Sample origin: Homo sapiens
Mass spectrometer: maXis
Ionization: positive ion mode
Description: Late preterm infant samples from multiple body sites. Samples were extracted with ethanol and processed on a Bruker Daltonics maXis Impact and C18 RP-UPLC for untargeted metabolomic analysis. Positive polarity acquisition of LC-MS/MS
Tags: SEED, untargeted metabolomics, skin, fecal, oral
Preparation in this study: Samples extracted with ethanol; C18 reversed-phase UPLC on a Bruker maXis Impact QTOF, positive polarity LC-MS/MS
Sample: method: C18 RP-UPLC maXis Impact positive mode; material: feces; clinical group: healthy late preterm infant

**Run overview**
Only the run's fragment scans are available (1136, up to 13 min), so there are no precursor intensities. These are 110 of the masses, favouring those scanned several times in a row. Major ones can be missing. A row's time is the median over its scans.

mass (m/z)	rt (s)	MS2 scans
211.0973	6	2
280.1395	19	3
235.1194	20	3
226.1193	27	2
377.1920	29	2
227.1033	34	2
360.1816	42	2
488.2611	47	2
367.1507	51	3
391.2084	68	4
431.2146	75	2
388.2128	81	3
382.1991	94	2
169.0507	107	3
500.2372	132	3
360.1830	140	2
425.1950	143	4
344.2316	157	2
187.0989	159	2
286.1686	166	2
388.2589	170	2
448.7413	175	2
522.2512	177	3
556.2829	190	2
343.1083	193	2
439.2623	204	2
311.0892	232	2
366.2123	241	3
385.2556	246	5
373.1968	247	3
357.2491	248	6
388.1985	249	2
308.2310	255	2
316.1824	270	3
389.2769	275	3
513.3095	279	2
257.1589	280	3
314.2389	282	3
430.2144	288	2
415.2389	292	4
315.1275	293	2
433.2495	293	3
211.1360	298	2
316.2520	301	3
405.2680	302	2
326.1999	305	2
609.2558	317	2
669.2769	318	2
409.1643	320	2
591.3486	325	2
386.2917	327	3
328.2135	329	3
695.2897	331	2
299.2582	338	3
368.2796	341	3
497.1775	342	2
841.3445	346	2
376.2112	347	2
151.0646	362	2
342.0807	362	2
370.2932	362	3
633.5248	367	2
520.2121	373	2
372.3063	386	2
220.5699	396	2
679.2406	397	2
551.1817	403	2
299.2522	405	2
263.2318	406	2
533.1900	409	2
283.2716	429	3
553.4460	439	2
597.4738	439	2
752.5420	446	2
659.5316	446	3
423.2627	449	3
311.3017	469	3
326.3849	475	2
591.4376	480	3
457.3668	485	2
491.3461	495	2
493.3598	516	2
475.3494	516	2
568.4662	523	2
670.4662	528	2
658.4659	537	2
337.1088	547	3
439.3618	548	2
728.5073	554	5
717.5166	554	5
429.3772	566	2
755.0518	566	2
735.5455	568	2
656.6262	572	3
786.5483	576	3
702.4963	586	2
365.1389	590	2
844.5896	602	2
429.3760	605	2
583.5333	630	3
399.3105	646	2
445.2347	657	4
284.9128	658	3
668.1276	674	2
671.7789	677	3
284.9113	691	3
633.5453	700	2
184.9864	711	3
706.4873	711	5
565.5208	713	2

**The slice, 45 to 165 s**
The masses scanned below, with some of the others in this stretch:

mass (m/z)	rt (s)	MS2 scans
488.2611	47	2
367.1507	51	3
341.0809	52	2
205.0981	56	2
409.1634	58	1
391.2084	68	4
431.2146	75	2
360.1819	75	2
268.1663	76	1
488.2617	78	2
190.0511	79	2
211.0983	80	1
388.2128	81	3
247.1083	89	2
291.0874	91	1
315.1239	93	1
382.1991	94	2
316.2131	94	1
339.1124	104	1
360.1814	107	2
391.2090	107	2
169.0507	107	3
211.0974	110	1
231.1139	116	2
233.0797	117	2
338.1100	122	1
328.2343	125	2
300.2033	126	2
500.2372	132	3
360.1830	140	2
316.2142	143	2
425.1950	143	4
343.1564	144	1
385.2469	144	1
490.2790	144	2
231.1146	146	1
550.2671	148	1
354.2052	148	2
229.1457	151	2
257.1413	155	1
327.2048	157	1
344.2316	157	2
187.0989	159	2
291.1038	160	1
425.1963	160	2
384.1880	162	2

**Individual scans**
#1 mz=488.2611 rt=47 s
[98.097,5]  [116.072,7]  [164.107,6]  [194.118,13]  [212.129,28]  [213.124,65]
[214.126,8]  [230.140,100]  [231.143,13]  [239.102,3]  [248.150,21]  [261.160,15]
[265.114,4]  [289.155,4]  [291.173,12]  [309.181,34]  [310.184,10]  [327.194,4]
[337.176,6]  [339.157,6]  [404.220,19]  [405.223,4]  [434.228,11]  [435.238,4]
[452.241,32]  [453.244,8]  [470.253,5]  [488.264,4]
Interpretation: C22H38N3O9+; most likely C22H37N3O9 as [M+H]+. No structure assigned.
Peak formulas, by exact mass:
- 488.264 C22H38N3O9+ precursor
- 470.253 C22H36N3O8+ (H2O lost)
- 452.241 C22H34N3O7+ (2 H2O lost)
- 404.220 C21H30N3O5+
- 339.157 C16H23N2O6+
- 337.176 C17H25N2O5+
- 291.173 C16H23N2O3+
- 261.160 C15H21N2O2+
- 248.150 C11H22NO5+
- 230.140 C11H20NO4+
- 213.124 C10H17N2O3+
- 212.129 C11H18NO3+
- 194.118 C11H16NO2+
- 164.107 C10H14NO+
- 116.072 C5H10NO2+
- 98.097 C6H12N+
Chance of each structure for C22H37N3O9 [M+H]+:
- 9% CC(C)CC(NCC(=O)C(O)C(O)C(O)CO)C(=O)N1CCCC1C(=O)N1CCCC1C(=O)O (in silico)
- 5% CCC(C)C(NCC(=O)C(O)C(O)C(O)CO)C(=O)N1CCCC1C(=O)N1CCCC1C(=O)O (in silico)
- 86% not listed

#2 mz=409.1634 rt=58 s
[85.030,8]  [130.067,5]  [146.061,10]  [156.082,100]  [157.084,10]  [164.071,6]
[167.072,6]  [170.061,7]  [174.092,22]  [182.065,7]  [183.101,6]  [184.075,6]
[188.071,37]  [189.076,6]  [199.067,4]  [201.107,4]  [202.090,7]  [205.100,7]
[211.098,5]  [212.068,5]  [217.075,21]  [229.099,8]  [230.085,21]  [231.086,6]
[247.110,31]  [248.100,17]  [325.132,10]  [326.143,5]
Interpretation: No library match. Ranked ion formulas (unconfirmed): C19H25N2O8+, score 0.24. Precursor loses C6H10O5 to 247.110. Low-mass fragments fit 85.030 C4H5O2+.

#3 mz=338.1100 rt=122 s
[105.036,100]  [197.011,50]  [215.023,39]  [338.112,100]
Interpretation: [M+Na]+ of C18H18O5; best candidate, uncertain: Diethylene glycol dibenzoate, O=C(OCCOCCOC(=O)c1ccccc1)c1ccccc1. The selected precursor is its M+1 isotope peak.

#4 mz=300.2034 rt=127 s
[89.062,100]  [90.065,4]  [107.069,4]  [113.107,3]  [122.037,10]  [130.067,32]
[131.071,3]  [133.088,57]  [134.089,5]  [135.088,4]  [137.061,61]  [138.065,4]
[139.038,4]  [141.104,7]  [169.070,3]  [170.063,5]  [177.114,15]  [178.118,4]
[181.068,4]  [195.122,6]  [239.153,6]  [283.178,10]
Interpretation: The ion is C12H30NO7+.
Peak formulas, by exact mass:
- 283.178 C12H27O7+ (NH3 lost)
- 239.153 C10H23O6+ (C2H7NO lost)
- 195.122 C8H19O5+
- 137.061 C8H9O2+
- 133.088 C6H13O3+
- 89.062 C4H9O2+

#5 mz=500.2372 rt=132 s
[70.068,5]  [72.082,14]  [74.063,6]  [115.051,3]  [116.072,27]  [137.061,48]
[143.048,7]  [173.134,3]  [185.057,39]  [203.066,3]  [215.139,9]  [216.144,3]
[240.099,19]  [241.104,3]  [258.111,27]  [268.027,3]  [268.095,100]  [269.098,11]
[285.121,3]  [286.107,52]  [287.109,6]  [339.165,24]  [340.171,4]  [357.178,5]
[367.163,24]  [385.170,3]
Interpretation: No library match. No formula scored well. Low-mass fragments fit 116.072 C5H10NO2+, 72.082 C4H10N+.

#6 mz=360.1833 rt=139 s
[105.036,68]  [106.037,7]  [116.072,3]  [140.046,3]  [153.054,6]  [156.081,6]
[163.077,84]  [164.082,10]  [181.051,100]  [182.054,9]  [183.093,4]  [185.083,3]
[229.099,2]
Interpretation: [M+NH4]+ of C20H22O5; best candidate, uncertain: Di(propylene glycol) dibenzoate, CC(COCC(C)OC(=O)c1ccccc1)OC(=O)c1ccccc1. Likely class: Benzene and substituted derivatives.
Peak formulas, by exact mass:
- 181.051 C9H9O4+
- 163.077 C10H11O2+
- 156.081 C11H10N+
- 153.054 C8H9O3+
- 105.036 C7H5O+
Chance of each structure for C20H22O5 [M+NH4]+:
- 58% Di(propylene glycol) dibenzoate, CC(COCC(C)OC(=O)c1ccccc1)OC(=O)c1ccccc1
- 14% 2-(2-benzoyloxypropoxy)propyl benzoate, CC(COC(=O)c1ccccc1)OCC(C)OC(=O)c1ccccc1
- 6% 2-(1-benzoyloxypropan-2-yloxy)propyl benzoate, CC(COC(=O)c1ccccc1)OC(C)COC(=O)c1ccccc1
- 4% 3-(3-benzoyloxypropoxy)propyl benzoate, O=C(OCCCOCCCOC(=O)c1ccccc1)c1ccccc1
- 18% not listed

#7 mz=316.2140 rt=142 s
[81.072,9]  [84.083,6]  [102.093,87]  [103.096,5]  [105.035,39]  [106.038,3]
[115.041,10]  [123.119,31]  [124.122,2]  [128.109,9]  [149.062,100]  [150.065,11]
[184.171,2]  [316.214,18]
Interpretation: C16H30NO5+; most likely C16H29NO5 as [M+H]+. No structure assigned. Likely class: Fatty Acyls.
Peak formulas, by exact mass:
- 316.214 C16H30NO5+ precursor
- 149.062 C9H9O2+
- 128.109 C7H14NO+
- 123.119 C9H15+
- 115.041 C5H7O3+
- 105.035 C7H5O+
- 102.093 C5H12NO+
- 84.083 C5H10N+
- 81.072 C6H9+
Chance of each structure for C16H29NO5 [M+H]+:
- 21% COC(=O)CCC(=O)OCCN1C(C)(C)CC(O)CC1(C)C
- 6% COC(=O)CCC(=O)OC1CC(C)(C)N(CCO)C(C)(C)C1 (in silico)
- 73% not listed

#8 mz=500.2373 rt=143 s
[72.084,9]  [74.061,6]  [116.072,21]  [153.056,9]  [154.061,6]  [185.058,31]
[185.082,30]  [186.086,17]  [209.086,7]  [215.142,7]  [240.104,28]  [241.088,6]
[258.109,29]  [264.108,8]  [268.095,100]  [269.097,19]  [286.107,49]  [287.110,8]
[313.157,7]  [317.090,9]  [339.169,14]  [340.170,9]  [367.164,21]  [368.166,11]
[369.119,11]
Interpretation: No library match. No formula scored well. Low-mass fragments fit 116.072 C5H10NO2+, 74.061 C3H8NO+.

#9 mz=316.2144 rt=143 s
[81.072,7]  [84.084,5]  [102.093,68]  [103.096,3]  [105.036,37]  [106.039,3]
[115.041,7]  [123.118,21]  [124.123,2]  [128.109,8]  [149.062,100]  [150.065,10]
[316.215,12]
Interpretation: C16H30NO5+; most likely C16H29NO5 as [M+H]+. No structure assigned. Likely class: Fatty Acyls.
Peak formulas, by exact mass:
- 316.215 C16H30NO5+ precursor
- 149.062 C9H9O2+
- 128.109 C7H14NO+
- 123.118 C9H15+
- 115.041 C5H7O3+
- 105.036 C7H5O+
- 102.093 C5H12NO+
- 81.072 C6H9+
Chance of each structure for C16H29NO5 [M+H]+:
- 21% COC(=O)CCC(=O)OCCN1C(C)(C)CC(O)CC1(C)C
- 6% COC(=O)CCC(=O)OC1CC(C)(C)N(CCO)C(C)(C)C1 (in silico)
- 73% not listed

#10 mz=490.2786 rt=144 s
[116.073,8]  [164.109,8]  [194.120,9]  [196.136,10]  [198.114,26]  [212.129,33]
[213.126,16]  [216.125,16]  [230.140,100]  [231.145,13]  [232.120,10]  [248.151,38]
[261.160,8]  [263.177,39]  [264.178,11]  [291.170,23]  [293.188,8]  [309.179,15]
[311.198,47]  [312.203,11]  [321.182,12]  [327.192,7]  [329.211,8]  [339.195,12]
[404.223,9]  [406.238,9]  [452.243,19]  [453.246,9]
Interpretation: C22H40N3O9+; most likely C22H39N3O9 as [M+H]+. No structure assigned. Likely class: Carboxylic acids and derivatives.
Peak formulas, by exact mass:
- 406.238 C21H32N3O5+
- 404.223 C21H30N3O5+
- 339.195 C17H27N2O5+
- 327.192 C16H27N2O5+
- 311.198 C16H27N2O4+
- 293.188 C16H25N2O3+
- 263.177 C15H23N2O2+
- 261.160 C15H21N2O2+
- 248.151 C11H22NO5+
- 232.120 C10H18NO5+
- 230.140 C11H20NO4+
- 216.125 C10H18NO4+
- 213.126 C10H17N2O3+
- 212.129 C11H18NO3+
- 198.114 C10H16NO3+
- 196.136 C11H18NO2+
- 194.120 C11H16NO2+
- 164.109 C10H14NO+
- 116.073 C5H10NO2+
Chance of each structure for C22H39N3O9 [M+H]+:
- 10% CC(C)CC(NCC(=O)C(O)C(O)C(O)CO)C(=O)NC(C(=O)N1CCCC1C(=O)O)C(C)C (in silico)
- 5% CCC(C)C(NCC(=O)C(O)C(O)C(O)CO)C(=O)NC(C(=O)N1CCCC1C(=O)O)C(C)C (in silico)
- 85% not listed

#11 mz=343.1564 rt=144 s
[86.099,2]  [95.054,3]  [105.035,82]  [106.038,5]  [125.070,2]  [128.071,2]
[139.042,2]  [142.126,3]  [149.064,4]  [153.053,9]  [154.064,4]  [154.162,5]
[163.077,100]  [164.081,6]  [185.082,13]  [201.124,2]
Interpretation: [M+H]+ of C20H22O5; best candidate, uncertain: Di(propylene glycol) dibenzoate, CC(COCC(C)OC(=O)c1ccccc1)OC(=O)c1ccccc1. Likely class: Benzene and substituted derivatives.
Peak formulas, by exact mass:
- 185.082 C9H13O4+
- 163.077 C10H11O2+
- 105.035 C7H5O+
Chance of each structure for C20H22O5 [M+H]+:
- 59% Di(propylene glycol) dibenzoate, CC(COCC(C)OC(=O)c1ccccc1)OC(=O)c1ccccc1
- 11% 2-(2-benzoyloxypropoxy)propyl benzoate, CC(COC(=O)c1ccccc1)OCC(C)OC(=O)c1ccccc1
- 10% 3-(3-benzoyloxypropoxy)propyl benzoate, O=C(OCCCOCCCOC(=O)c1ccccc1)c1ccccc1
- 9% 2-(1-benzoyloxypropan-2-yloxy)propyl benzoate, CC(COC(=O)c1ccccc1)OC(C)COC(=O)c1ccccc1
- 11% not listed

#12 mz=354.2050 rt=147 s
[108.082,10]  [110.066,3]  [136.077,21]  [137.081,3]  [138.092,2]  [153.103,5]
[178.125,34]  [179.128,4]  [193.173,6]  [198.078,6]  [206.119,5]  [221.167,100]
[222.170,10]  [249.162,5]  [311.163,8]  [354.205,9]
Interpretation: Ion formula probably C17H28N3O5+.
Peak formulas, by exact mass:
- 354.205 C17H28N3O5+ precursor
- 311.163 C15H23N2O5+ (C2H5N lost)
- 249.162 C14H21N2O2+
- 221.167 C13H21N2O+
- 206.119 C12H16NO2+
- 198.078 C9H12NO4+
- 193.173 C12H21N2+
- 178.125 C11H16NO+
- 153.103 C8H13N2O+
- 136.077 C8H10NO+
- 108.082 C7H10N+

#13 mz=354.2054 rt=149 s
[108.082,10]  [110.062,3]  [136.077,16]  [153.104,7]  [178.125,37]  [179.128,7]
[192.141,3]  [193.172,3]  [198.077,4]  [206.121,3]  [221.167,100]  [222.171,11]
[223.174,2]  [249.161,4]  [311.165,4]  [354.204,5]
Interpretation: Ion formula probably C17H28N3O5+.
Peak formulas, by exact mass:
- 354.204 C17H28N3O5+ precursor
- 221.167 C13H21N2O+
- 198.077 C9H12NO4+
- 178.125 C11H16NO+
- 153.104 C8H13N2O+
- 136.077 C8H10NO+
- 108.082 C7H10N+

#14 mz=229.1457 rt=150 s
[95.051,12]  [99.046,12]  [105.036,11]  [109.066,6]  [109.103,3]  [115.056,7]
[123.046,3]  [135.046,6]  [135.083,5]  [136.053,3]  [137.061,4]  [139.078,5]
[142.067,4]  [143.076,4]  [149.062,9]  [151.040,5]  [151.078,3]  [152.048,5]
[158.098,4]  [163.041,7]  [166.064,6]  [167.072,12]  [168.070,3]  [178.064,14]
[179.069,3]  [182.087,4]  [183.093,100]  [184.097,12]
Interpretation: Ion formula probably C12H21O4+. This ion alone may not settle the call. Much of the strong signal is not assigned to this ion.

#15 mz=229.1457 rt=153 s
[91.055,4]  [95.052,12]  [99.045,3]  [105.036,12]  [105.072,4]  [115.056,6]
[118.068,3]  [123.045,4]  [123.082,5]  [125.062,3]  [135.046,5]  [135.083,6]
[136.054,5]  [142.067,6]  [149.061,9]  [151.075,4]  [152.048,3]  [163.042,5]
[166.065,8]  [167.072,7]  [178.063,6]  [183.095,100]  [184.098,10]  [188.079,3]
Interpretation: Ion formula probably C12H21O4+. This ion alone may not settle the call. Much of the strong signal is not assigned to this ion.

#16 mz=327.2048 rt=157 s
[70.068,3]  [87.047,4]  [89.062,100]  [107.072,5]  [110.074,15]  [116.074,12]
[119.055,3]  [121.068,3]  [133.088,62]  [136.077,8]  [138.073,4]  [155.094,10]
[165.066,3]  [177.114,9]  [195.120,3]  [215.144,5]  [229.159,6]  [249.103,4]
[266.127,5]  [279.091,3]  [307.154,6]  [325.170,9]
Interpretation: [M+H]+ of C14H30O8, probably heptaethylene glycol, OCCOCCOCCOCCOCCOCCOCCO. Likely class: Organooxygen compounds. A better scan would help confirm this.
Peak formulas, by exact mass:
- 177.114 C8H17O4+ (*CCOCCOCCOCCO)
- 133.088 C6H13O3+ (*CCOCCOCCO)
- 107.072 C4H11O3+ (*OCCOCCO)
- 89.062 C4H9O2+ (*CCOCCO)
Chance of each structure for C14H30O8 [M+H]+:
- 89% heptaethylene glycol, OCCOCCOCCOCCOCCOCCOCCO
- 11% not listed

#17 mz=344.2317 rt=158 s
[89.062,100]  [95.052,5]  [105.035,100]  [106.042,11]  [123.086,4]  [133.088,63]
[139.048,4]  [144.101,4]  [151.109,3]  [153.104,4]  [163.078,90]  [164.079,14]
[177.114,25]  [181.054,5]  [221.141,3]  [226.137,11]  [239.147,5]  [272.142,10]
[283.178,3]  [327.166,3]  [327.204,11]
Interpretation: Comes out with scan 16, and the two masses fit one molecule, C14H30O8, as [M+H]+ there and [M+NH4]+ here. [M+NH4]+ of C14H30O8, probably heptaethylene glycol, OCCOCCOCCOCCOCCOCCOCCO. Likely class: Organooxygen compounds.
Peak formulas, by exact mass:
- 327.204 C14H31O8+ (NH3 lost)
- 177.114 C8H17O4+ (*CCOCCOCCOCCO)
- 163.078 C10H11O2+
- 133.088 C6H13O3+ (*CCOCCOCCO)
- 105.035 C7H5O+
- 89.062 C4H9O2+ (*CCOCCO)
Chance of each structure for C14H30O8 [M+NH4]+:
- 87% heptaethylene glycol, OCCOCCOCCOCCOCCOCCOCCO
- 13% not listed

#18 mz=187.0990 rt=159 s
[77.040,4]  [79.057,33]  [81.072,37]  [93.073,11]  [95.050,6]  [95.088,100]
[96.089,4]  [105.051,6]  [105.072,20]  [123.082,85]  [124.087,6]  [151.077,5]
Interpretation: C9H15O4+; most likely C9H14O4 as [M+H]+. No structure assigned. A better scan would help confirm this.
Peak formulas, by exact mass:
- 151.077 C9H11O2+ (2 H2O lost)
- 123.082 C8H11O+ (CH2O2 + H2O lost)
- 105.072 C8H9+
- 95.050 C6H7O+ (C3H8O3 lost)
- 93.073 C7H9+ (C2H6O4 lost)
- 81.072 C6H9+

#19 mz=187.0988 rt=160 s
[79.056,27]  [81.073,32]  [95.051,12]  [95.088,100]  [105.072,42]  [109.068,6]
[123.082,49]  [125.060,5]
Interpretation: C9H15O4+; most likely C9H14O4 as [M+H]+. No structure assigned. A better scan would help confirm this.
Peak formulas, by exact mass:
- 125.060 C7H9O2+ (C2H6O2 lost)
- 123.082 C8H11O+ (CH2O2 + H2O lost)
- 105.072 C8H9+
- 95.088 C7H11+ (C2H4O4 lost)
- 95.051 C6H7O+ (C3H8O3 lost)
- 79.056 C6H7+

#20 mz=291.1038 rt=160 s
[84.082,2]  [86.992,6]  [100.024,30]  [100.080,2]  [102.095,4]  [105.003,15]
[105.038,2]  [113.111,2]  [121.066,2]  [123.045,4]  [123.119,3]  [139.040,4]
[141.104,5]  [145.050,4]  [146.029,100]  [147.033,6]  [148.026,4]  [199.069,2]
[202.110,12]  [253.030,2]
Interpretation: C11H19N2O5S+; most likely C11H18N2O5S as [M+H]+. No structure assigned. Likely class: Carboxylic acids and derivatives.
Peak formulas, by exact mass:
- 202.110 C9H16NO4+ (C2H3NOS lost)
- 148.026 C4H6NO5+
- 146.029 C5H8NO2S+
- 145.050 C6H9O4+
- 141.104 C7H13N2O+
- 100.024 C4H6NS+
- 86.992 C3H3OS+
Chance of each structure for C11H18N2O5S [M+H]+:
- 17% CC(C)C(NC(=O)C1(C)NC(C(=O)O)CS1)C(=O)O (in silico)
- 3% CC(C)C(NC(=O)C1CSCC(C(=O)O)N1)C(=O)O (in silico)
- 80% not listed

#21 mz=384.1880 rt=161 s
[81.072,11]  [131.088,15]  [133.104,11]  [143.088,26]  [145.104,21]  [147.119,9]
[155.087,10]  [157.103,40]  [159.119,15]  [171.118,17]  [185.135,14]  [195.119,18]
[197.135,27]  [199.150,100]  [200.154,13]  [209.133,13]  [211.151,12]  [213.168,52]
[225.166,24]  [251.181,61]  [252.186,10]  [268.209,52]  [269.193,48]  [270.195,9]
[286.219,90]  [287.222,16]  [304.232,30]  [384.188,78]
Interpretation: C19H30NO5S+; most likely C19H29NO5S as [M+H]+. No structure assigned. Likely class: Steroids and steroid derivatives.
Peak formulas, by exact mass:
- 384.188 C19H30NO5S+ precursor
- 304.232 C19H30NO2+ (SO3 lost)
- 286.219 C19H28NO+ (H2O4S lost)
- 269.193 C16H29OS+
- 268.209 C16H30NS+
- 209.133 C16H17+
- 199.150 C15H19+
- 195.119 C15H15+
- 185.135 C14H17+
- 171.118 C13H15+
- 159.119 C12H15+
- 157.103 C12H13+
- 155.087 C12H11+
- 147.119 C11H15+
- 131.088 C10H11+
- 81.072 C6H9+

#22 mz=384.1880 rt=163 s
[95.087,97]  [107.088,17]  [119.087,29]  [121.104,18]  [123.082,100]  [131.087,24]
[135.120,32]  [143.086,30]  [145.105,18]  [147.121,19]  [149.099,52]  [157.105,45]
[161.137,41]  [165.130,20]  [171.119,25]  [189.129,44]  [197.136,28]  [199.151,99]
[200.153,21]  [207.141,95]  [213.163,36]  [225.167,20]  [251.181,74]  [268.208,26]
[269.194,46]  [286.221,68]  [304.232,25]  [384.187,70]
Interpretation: C19H30NO5S+; most likely C19H29NO5S as [M+H]+. No structure assigned. Likely class: Steroids and steroid derivatives. A better scan would help confirm this.
Peak formulas, by exact mass:
- 384.187 C19H30NO5S+ precursor
- 304.232 C19H30NO2+ (SO3 lost)
- 286.221 C19H28NO+ (H2O4S lost)
- 269.194 C16H29OS+
- 213.163 C16H21+
- 189.129 C13H17O+
- 171.119 C13H15+
- 165.130 C11H17O+
- 161.137 C9H21S+
- 157.105 C9H17S+
- 147.121 C8H19S+
- 145.105 C8H17S+
- 143.086 C11H11+
- 135.120 C10H15+
- 131.087 C10H11+
- 123.082 C8H11O+
- 121.104 C9H13+
- 119.087 C9H11+
- 95.087 C7H11+

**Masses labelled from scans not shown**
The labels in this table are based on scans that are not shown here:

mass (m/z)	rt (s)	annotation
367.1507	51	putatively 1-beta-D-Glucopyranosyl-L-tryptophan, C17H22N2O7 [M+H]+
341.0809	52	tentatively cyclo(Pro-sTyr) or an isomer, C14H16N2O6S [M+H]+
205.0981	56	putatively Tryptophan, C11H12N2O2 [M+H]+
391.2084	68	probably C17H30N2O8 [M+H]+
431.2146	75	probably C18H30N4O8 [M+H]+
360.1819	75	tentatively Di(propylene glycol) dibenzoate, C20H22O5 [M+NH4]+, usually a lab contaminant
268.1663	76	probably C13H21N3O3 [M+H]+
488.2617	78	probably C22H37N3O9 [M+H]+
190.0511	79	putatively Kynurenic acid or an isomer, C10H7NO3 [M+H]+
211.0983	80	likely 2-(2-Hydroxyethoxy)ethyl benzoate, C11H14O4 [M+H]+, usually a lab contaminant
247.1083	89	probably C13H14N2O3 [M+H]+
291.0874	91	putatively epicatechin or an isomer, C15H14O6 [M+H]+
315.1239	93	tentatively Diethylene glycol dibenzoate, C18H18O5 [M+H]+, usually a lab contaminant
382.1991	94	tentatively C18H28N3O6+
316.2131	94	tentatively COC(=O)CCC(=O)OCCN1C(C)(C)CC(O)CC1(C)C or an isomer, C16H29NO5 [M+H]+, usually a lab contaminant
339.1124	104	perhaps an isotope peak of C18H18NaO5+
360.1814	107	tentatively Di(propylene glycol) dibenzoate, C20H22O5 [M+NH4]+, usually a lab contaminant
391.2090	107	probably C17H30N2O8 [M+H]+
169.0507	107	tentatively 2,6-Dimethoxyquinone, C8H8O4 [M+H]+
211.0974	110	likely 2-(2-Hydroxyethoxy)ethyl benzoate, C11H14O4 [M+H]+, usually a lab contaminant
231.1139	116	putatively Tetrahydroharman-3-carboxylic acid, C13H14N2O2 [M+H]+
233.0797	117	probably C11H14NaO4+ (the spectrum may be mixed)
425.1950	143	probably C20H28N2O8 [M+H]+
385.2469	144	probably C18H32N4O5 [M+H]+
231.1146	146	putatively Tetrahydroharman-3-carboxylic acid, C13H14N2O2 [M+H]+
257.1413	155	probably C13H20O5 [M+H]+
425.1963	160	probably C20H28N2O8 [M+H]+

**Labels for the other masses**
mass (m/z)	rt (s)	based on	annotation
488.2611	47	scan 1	probably C22H37N3O9 [M+H]+
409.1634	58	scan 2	unknown
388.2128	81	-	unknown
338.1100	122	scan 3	perhaps an isotope peak of C18H18NaO5+
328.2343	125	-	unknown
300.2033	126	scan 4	C12H30NO7+
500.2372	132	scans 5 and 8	unknown
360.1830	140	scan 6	tentatively Di(propylene glycol) dibenzoate, C20H22O5 [M+NH4]+, usually a lab contaminant
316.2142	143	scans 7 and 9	probably C16H29NO5 [M+H]+
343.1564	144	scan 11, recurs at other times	tentatively Di(propylene glycol) dibenzoate, C20H22O5 [M+H]+, usually a lab contaminant (perhaps background, or a peak's tail)
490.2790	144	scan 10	probably C22H39N3O9 [M+H]+
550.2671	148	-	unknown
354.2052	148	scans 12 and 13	tentatively C17H28N3O5+
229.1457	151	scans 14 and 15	tentatively C12H21O4+ (the spectrum may be mixed)
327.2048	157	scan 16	likely heptaethylene glycol, C14H30O8 [M+H]+, usually a lab contaminant
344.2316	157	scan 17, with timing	probably [M+NH4]+ of the molecule that gives 327.2048 (likely heptaethylene glycol), usually a lab contaminant
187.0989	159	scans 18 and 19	probably C9H14O4 [M+H]+
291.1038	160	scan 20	probably C11H18N2O5S [M+H]+
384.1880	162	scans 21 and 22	probably C19H29NO5S [M+H]+

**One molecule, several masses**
- At 157 s, 2 masses probably come from one molecule, likely heptaethylene glycol (C14H30O8), usually a lab contaminant: 327.2048 [M+H]+ and 344.2316 [M+NH4]+.